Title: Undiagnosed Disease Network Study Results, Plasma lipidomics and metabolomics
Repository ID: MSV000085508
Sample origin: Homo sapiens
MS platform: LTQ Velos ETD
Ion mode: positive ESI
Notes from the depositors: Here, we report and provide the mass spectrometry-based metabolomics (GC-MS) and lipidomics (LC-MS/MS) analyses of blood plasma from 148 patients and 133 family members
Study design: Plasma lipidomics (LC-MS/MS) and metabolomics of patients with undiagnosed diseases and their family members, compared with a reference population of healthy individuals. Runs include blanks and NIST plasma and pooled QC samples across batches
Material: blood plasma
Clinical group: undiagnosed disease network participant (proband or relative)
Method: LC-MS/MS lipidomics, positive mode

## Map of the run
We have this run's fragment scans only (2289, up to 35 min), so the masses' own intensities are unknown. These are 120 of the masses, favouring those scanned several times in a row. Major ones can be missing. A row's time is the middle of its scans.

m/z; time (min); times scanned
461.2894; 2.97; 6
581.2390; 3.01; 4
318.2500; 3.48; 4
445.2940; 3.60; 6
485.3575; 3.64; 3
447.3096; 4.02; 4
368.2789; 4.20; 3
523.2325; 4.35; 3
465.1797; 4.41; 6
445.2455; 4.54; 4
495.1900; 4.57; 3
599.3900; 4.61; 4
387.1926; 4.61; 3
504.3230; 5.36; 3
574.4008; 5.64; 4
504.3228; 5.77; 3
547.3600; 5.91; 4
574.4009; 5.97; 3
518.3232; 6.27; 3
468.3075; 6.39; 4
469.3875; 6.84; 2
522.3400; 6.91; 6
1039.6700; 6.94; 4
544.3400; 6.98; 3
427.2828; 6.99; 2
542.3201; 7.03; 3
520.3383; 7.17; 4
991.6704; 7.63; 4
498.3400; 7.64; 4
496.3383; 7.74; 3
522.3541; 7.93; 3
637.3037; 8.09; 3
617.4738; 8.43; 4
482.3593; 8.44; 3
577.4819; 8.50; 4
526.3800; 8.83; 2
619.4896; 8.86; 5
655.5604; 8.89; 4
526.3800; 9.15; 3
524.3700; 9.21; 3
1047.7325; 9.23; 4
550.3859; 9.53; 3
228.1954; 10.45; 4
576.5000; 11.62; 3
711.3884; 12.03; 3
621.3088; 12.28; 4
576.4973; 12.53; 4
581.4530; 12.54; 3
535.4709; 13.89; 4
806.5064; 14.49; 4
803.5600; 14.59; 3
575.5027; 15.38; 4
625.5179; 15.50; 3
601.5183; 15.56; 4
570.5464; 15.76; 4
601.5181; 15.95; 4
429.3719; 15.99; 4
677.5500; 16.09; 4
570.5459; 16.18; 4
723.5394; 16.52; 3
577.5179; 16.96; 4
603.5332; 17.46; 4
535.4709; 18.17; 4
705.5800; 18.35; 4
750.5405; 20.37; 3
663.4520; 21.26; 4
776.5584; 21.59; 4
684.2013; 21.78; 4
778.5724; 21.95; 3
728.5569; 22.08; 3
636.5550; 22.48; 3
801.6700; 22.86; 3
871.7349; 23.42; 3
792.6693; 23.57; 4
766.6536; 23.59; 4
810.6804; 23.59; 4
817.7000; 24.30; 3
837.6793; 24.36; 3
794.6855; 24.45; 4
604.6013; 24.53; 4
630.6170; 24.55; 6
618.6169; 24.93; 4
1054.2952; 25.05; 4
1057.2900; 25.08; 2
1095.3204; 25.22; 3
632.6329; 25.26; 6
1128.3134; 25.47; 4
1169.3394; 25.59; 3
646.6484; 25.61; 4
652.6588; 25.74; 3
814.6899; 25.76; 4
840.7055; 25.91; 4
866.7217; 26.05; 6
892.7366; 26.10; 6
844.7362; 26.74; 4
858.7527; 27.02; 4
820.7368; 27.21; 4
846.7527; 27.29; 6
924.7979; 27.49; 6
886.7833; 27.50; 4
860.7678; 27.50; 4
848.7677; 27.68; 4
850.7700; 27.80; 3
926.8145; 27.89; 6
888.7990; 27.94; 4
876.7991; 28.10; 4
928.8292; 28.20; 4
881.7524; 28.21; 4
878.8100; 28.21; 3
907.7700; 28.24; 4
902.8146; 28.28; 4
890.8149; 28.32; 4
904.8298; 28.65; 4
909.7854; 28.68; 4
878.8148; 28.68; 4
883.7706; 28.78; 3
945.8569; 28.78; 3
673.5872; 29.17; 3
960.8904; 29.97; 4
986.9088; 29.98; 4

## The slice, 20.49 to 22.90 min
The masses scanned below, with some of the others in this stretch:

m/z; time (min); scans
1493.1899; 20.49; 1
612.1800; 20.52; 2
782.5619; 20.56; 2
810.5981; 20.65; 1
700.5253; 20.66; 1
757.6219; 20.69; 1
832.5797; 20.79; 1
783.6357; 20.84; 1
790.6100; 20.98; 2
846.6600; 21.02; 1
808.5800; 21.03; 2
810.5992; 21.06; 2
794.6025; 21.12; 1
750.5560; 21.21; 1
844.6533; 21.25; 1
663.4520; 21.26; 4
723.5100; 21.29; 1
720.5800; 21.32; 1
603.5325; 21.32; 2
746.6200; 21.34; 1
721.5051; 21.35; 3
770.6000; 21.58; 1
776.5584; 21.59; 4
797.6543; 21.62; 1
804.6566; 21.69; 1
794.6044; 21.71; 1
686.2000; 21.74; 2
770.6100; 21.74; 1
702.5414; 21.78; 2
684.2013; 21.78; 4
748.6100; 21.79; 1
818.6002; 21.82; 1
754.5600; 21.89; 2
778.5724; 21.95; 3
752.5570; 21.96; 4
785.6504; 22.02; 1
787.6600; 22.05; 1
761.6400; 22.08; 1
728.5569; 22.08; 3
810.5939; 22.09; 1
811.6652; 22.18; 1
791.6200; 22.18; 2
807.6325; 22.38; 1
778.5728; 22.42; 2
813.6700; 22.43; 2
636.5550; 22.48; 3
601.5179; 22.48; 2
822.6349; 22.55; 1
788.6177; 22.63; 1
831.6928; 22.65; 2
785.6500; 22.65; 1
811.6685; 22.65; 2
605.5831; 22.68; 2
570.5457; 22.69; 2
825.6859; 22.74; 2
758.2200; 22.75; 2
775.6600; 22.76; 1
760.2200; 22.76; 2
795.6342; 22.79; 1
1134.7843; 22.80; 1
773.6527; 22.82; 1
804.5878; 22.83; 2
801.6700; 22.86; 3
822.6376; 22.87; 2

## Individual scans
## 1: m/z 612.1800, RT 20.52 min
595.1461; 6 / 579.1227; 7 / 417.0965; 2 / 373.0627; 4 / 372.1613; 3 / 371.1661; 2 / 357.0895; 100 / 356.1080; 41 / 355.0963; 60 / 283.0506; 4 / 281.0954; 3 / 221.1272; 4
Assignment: Likely siloxane background ion. This scan alone may not settle the call.

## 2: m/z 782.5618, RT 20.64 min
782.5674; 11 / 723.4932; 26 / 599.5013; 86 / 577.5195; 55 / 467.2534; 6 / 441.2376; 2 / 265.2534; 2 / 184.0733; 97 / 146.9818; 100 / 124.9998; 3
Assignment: Ion formula C42H82NNaO8P+; adduct and structure open. Class: Glycerophospholipids.
Annotated peaks:
- m/z 146.9818 C2H5NaO4P+
- m/z 467.2534 C23H41NaO6P+
- m/z 577.5195 C37H69O4+
- m/z 723.4932 C39H73NaO8P+ (loss of C3H9N)
- m/z 782.5674 C42H82NNaO8P+ precursor

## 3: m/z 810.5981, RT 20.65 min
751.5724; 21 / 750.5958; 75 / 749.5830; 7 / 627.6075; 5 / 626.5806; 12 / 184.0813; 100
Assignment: Best ion formula, uncertain: C46H85NO8P+.

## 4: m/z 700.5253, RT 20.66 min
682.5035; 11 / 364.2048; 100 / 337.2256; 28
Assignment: Best ion formula, uncertain: C39H75NO7P+. This scan alone may not settle the call.

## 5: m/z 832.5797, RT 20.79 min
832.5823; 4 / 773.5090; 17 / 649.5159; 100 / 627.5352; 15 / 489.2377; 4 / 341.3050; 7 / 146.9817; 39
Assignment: Tentatively the lipid PC 38:4 (C46H84NO8P, [M+Na]+).
Annotated peaks:
- m/z 146.9817 C2H5NaO4P+
- m/z 341.3050 C21H41O3+
- m/z 489.2377 C25H39NaO6P+
- m/z 627.5352 C41H71O4+
- m/z 773.5090 C43H75NaO8P+ (loss of C3H9N)
- m/z 832.5823 C46H84NNaO8P+ precursor

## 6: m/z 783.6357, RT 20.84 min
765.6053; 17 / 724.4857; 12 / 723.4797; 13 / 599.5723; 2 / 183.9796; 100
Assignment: Tentatively the lipid SM 40:3;O2 (C45H87N2O6P, [M+H]+). This scan alone may not settle the call.
Annotated peaks:
- m/z 765.6053 C45H84NO6P+•

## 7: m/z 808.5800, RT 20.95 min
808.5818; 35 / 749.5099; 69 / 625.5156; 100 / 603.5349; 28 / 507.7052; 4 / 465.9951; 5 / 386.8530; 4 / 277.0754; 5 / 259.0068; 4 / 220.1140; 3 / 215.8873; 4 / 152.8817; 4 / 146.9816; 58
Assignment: Best ion formula, uncertain: C44H84NNaO8P+. Class: Glycerophospholipids.
Annotated peaks:
- m/z 146.9816 C2H5NaO4P+
- m/z 603.5349 C39H71O4+
- m/z 749.5099 C41H75NaO8P+ (loss of C3H9N)
- m/z 808.5818 C44H84NNaO8P+ precursor

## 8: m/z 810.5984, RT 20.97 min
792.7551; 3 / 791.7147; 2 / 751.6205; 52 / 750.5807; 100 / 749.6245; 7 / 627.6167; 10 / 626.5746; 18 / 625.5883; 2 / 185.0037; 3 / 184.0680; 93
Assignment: Likely formula C46H84NO8P ([M+H]+, ion C46H85NO8P+). Much of the strong signal is not assigned to this ion.

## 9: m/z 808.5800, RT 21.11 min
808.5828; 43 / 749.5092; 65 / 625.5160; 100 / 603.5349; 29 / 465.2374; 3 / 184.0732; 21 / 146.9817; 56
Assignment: Best ion formula, uncertain: C44H84NNaO8P+. Class: Glycerophospholipids.
Annotated peaks:
- m/z 146.9817 C2H5NaO4P+
- m/z 603.5349 C39H71O4+
- m/z 749.5092 C41H75NaO8P+ (loss of C3H9N)
- m/z 808.5828 C44H84NNaO8P+ precursor

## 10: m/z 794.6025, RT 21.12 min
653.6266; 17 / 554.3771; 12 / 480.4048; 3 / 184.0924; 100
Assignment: Best ion formula, uncertain: C46H85NO7P+. This scan alone may not settle the call. Much of the strong signal is not assigned to this ion.

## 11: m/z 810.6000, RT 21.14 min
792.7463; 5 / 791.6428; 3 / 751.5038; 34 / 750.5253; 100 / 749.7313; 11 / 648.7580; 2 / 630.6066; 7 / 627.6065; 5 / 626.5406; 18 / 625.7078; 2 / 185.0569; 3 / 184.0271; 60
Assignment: Best ion formula, uncertain: C46H85NO8P+.

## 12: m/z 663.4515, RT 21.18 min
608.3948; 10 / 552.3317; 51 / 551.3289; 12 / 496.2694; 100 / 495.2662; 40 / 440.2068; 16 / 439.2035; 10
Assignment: Ion formula C42H64O4P+; adduct and structure open.

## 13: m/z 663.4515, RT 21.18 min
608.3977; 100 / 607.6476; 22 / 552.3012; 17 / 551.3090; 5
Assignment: Likely Tris(2,4-di-tert-butylphenyl)phosphate, CC(C)(C)c1ccc(OP(=O)(Oc2ccc(C(C)(C)C)cc2C(C)(C)C)Oc2ccc(C(C)(C)C)cc2C(C)(C)C)c(C(C)(C)C)c1 (C42H63O4P, [M+H]+). Class: Organic phosphoric acids and derivatives. This scan alone may not settle the call.
Ranked candidates for C42H63O4P [M+H]+:
- 0.78 Tris(2,4-di-tert-butylphenyl)phosphate, CC(C)(C)c1ccc(OP(=O)(Oc2ccc(C(C)(C)C)cc2C(C)(C)C)Oc2ccc(C(C)(C)C)cc2C(C)(C)C)c(C(C)(C)C)c1
- 0.22 something else
Annotated peaks:
- m/z 608.3977 C38H57O4P+•

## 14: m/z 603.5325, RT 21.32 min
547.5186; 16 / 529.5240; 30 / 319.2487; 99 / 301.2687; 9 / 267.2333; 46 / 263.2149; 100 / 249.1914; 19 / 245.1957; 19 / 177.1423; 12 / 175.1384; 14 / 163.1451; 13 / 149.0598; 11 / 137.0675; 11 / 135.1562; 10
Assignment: Best ion formula, uncertain: C39H71O4+. This scan alone may not settle the call. Much of the strong signal is not assigned to this ion.

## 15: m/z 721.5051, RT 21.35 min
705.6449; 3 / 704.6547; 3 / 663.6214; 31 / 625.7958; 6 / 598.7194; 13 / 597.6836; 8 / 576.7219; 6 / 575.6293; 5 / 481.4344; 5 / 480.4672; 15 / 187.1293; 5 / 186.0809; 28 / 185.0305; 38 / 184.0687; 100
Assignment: Best ion formula, uncertain: C38H73O12+. This scan alone may not settle the call. Much of the strong signal is not assigned to this ion.

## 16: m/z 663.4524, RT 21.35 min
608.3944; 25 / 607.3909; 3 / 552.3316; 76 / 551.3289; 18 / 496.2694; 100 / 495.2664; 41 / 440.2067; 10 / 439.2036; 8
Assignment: Likely Tris(2,4-di-tert-butylphenyl)phosphate, CC(C)(C)c1ccc(OP(=O)(Oc2ccc(C(C)(C)C)cc2C(C)(C)C)Oc2ccc(C(C)(C)C)cc2C(C)(C)C)c(C(C)(C)C)c1 (C42H63O4P, [M+H]+).

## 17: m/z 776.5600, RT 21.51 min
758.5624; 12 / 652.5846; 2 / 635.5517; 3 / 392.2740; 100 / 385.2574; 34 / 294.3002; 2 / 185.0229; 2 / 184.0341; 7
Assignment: Best ion formula, uncertain: C45H79NO7P+. This scan alone may not settle the call.

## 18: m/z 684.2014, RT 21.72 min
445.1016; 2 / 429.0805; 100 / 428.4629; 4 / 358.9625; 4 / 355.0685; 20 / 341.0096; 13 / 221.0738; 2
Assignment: Likely siloxane background ion. This scan alone may not settle the call.

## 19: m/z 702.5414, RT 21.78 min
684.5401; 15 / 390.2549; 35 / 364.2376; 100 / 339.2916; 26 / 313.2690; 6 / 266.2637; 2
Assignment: Tentatively the lipid PE 34:0 (C39H78NO8P, [M+H-H2O]+). This scan alone may not settle the call.
Annotated peaks:
- m/z 339.2916 C24H37N+•

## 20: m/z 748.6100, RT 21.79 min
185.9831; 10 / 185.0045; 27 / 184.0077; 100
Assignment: Best ion formula, uncertain: C42H85NO7P+. The selected precursor is its M+2 isotope peak.

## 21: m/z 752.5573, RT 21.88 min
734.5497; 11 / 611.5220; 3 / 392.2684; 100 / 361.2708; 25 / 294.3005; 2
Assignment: Best ion formula, uncertain: C43H79NO7P+. Class: Glycerophospholipids.
Annotated peaks:
- m/z 734.5497 C43H77NO6P+ (loss of H2O)

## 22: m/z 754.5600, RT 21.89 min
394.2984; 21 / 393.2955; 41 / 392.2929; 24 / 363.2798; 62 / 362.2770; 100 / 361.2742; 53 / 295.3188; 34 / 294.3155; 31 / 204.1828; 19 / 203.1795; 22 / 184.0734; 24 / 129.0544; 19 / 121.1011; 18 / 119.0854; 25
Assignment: Fragments with one fitting formula: 129.0544 C6H9O3+, 121.1011 C9H13+, 119.0854 C9H11+. Formula: undetermined. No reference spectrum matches.

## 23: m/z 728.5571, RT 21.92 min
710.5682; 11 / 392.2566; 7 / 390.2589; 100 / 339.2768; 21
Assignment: Best ion formula, uncertain: C41H79NO7P+. This scan alone may not settle the call.

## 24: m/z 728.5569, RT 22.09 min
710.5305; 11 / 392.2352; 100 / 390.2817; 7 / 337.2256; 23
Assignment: Tentatively the lipid PE 36:1 (C41H80NO8P, [M+H-H2O]+).
Annotated peaks:
- m/z 337.2256 C19H31NO4+•
- m/z 392.2352 C22H35NO3P+

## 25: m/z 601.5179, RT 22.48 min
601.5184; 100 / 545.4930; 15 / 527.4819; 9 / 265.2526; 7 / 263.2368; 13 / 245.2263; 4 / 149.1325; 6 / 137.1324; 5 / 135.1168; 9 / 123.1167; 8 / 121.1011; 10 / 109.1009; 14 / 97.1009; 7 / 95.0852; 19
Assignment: Best ion formula, uncertain: C39H69O4+.
Annotated peaks:
- m/z 95.0852 C7H11+
- m/z 97.1009 C7H13+
- m/z 109.1009 C8H13+
- m/z 121.1011 C9H13+
- m/z 123.1167 C9H15+
- m/z 135.1168 C10H15+
- m/z 137.1324 C10H17+
- m/z 149.1325 C11H17+
- m/z 245.2263 C18H29+
- m/z 263.2368 C18H31O+
- m/z 265.2526 C18H33O+
- m/z 527.4819 C36H63O2+ (loss of C3H6O2)
- m/z 545.4930 C36H65O3+ (loss of C3H4O)
- m/z 601.5184 C39H69O4+ precursor

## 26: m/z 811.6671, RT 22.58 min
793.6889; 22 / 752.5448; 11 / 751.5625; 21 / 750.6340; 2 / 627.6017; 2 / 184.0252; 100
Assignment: Likely the lipid SM 42:3;O2 (C47H91N2O6P, [M+H]+). This scan alone may not settle the call.

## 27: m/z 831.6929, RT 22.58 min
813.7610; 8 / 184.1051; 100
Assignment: Best ion formula, uncertain: C47H96N2O7P+. This scan alone may not settle the call. Much of the strong signal is not assigned to this ion.

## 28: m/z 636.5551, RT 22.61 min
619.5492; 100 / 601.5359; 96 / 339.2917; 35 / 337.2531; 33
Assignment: Best ion formula, uncertain: C39H74NO5+.

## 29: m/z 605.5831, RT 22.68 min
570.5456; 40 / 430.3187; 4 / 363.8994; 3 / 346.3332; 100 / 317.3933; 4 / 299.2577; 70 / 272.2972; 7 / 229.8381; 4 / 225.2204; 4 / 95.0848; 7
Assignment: Likely inorganic or metal-containing ion. This scan alone may not settle the call.

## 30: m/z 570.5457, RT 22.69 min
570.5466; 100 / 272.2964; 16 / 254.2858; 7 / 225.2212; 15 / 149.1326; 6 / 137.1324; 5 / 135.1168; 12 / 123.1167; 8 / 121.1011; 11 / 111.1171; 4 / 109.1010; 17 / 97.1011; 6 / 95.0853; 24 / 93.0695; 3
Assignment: Fragments with one fitting formula: 149.1326 C11H17+, 137.1324 C10H17+, 135.1168 C10H15+, 123.1167 C9H15+, 121.1011 C9H13+, 111.1171 C8H15+, 109.1010 C8H13+, 97.1011 C7H13+, 95.0853 C7H11+, 93.0695 C7H9+. Formula: undetermined. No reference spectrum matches.

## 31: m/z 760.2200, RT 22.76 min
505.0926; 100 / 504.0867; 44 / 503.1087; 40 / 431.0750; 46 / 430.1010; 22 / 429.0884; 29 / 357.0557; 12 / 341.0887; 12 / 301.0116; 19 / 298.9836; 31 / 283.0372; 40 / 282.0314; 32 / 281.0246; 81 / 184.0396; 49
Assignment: Likely siloxane background ion. This scan alone may not settle the call.

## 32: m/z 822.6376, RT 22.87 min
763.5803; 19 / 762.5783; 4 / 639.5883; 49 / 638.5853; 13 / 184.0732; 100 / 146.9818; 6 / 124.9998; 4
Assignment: Tentatively the lipid PC O-40:5 (C48H88NO7P, [M+H]+).
Annotated peaks:
- m/z 184.0732 C5H15NO4P+
- m/z 638.5853 C43H76NO2+ (loss of C5H13O5P)
- m/z 639.5883 C47H75+

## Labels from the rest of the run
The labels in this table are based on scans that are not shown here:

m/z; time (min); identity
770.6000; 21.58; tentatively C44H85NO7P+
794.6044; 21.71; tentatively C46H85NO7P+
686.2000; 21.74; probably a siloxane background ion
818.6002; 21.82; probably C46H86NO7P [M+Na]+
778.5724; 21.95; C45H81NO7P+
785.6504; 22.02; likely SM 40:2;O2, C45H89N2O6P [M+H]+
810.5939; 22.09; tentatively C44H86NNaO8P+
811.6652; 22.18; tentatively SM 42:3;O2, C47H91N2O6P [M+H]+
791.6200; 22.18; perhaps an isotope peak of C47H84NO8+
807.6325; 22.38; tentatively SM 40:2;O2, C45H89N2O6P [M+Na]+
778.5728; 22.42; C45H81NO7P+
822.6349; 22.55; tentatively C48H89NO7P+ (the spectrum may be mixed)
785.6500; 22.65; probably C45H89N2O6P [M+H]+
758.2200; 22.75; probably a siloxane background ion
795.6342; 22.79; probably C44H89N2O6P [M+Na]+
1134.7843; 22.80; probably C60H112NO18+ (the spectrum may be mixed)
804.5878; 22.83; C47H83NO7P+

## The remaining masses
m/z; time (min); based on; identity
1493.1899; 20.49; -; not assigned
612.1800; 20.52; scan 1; probably a siloxane background ion
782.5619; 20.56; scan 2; C42H82NNaO8P+
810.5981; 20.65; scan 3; tentatively C46H85NO8P+
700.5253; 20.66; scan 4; tentatively C39H75NO7P+
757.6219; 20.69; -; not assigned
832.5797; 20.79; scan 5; tentatively PC 38:4, C46H84NO8P [M+Na]+
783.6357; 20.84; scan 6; tentatively SM 40:3;O2, C45H87N2O6P [M+H]+
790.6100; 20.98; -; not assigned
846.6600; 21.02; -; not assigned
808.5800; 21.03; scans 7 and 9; tentatively C44H84NNaO8P+
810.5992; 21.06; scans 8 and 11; probably C46H84NO8P [M+H]+ (the spectrum may be mixed)
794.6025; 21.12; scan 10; tentatively C46H85NO7P+ (the spectrum may be mixed)
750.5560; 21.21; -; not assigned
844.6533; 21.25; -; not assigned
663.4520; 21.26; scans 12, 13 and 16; likely Tris(2,4-di-tert-butylphenyl)phosphate, C42H63O4P [M+H]+, usually a lab contaminant
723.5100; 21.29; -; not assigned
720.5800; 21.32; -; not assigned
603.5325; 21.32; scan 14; tentatively C39H71O4+ (the spectrum may be mixed)
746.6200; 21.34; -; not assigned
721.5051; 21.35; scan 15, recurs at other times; tentatively C38H73O12+ (the spectrum may be mixed) (perhaps background, or a peak's tail)
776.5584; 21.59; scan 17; tentatively C45H79NO7P+
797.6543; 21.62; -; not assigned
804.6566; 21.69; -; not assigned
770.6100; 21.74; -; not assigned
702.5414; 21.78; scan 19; tentatively PE 34:0, C39H78NO8P [M+H-H2O]+
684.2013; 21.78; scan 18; probably a siloxane background ion
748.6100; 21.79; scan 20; perhaps an isotope peak of C42H85NO7P+
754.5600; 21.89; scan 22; not assigned
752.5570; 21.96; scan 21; tentatively C43H79NO7P+
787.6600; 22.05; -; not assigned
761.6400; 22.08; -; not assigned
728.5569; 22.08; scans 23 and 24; tentatively PE 36:1, C41H80NO8P [M+H-H2O]+
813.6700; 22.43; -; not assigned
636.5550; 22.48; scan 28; tentatively C39H74NO5+
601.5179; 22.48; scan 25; tentatively C39H69O4+
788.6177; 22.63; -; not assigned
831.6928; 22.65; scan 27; tentatively C47H96N2O7P+ (the spectrum may be mixed)
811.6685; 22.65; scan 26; likely SM 42:3;O2, C47H91N2O6P [M+H]+
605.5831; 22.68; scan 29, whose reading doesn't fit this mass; not assigned
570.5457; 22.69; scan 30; not assigned
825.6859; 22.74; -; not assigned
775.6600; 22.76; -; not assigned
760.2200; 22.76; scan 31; probably a siloxane background ion
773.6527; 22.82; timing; probably [M+H]+ of the molecule that gives 795.6342 (C44H89N2O6P)
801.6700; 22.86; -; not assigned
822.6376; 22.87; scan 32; tentatively PC O-40:5, C48H88NO7P [M+H]+

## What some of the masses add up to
- At 22.79 min, 2 masses probably come from one molecule, C44H89N2O6P: 795.6342 [M+Na]+ and 773.6527 [M+H]+.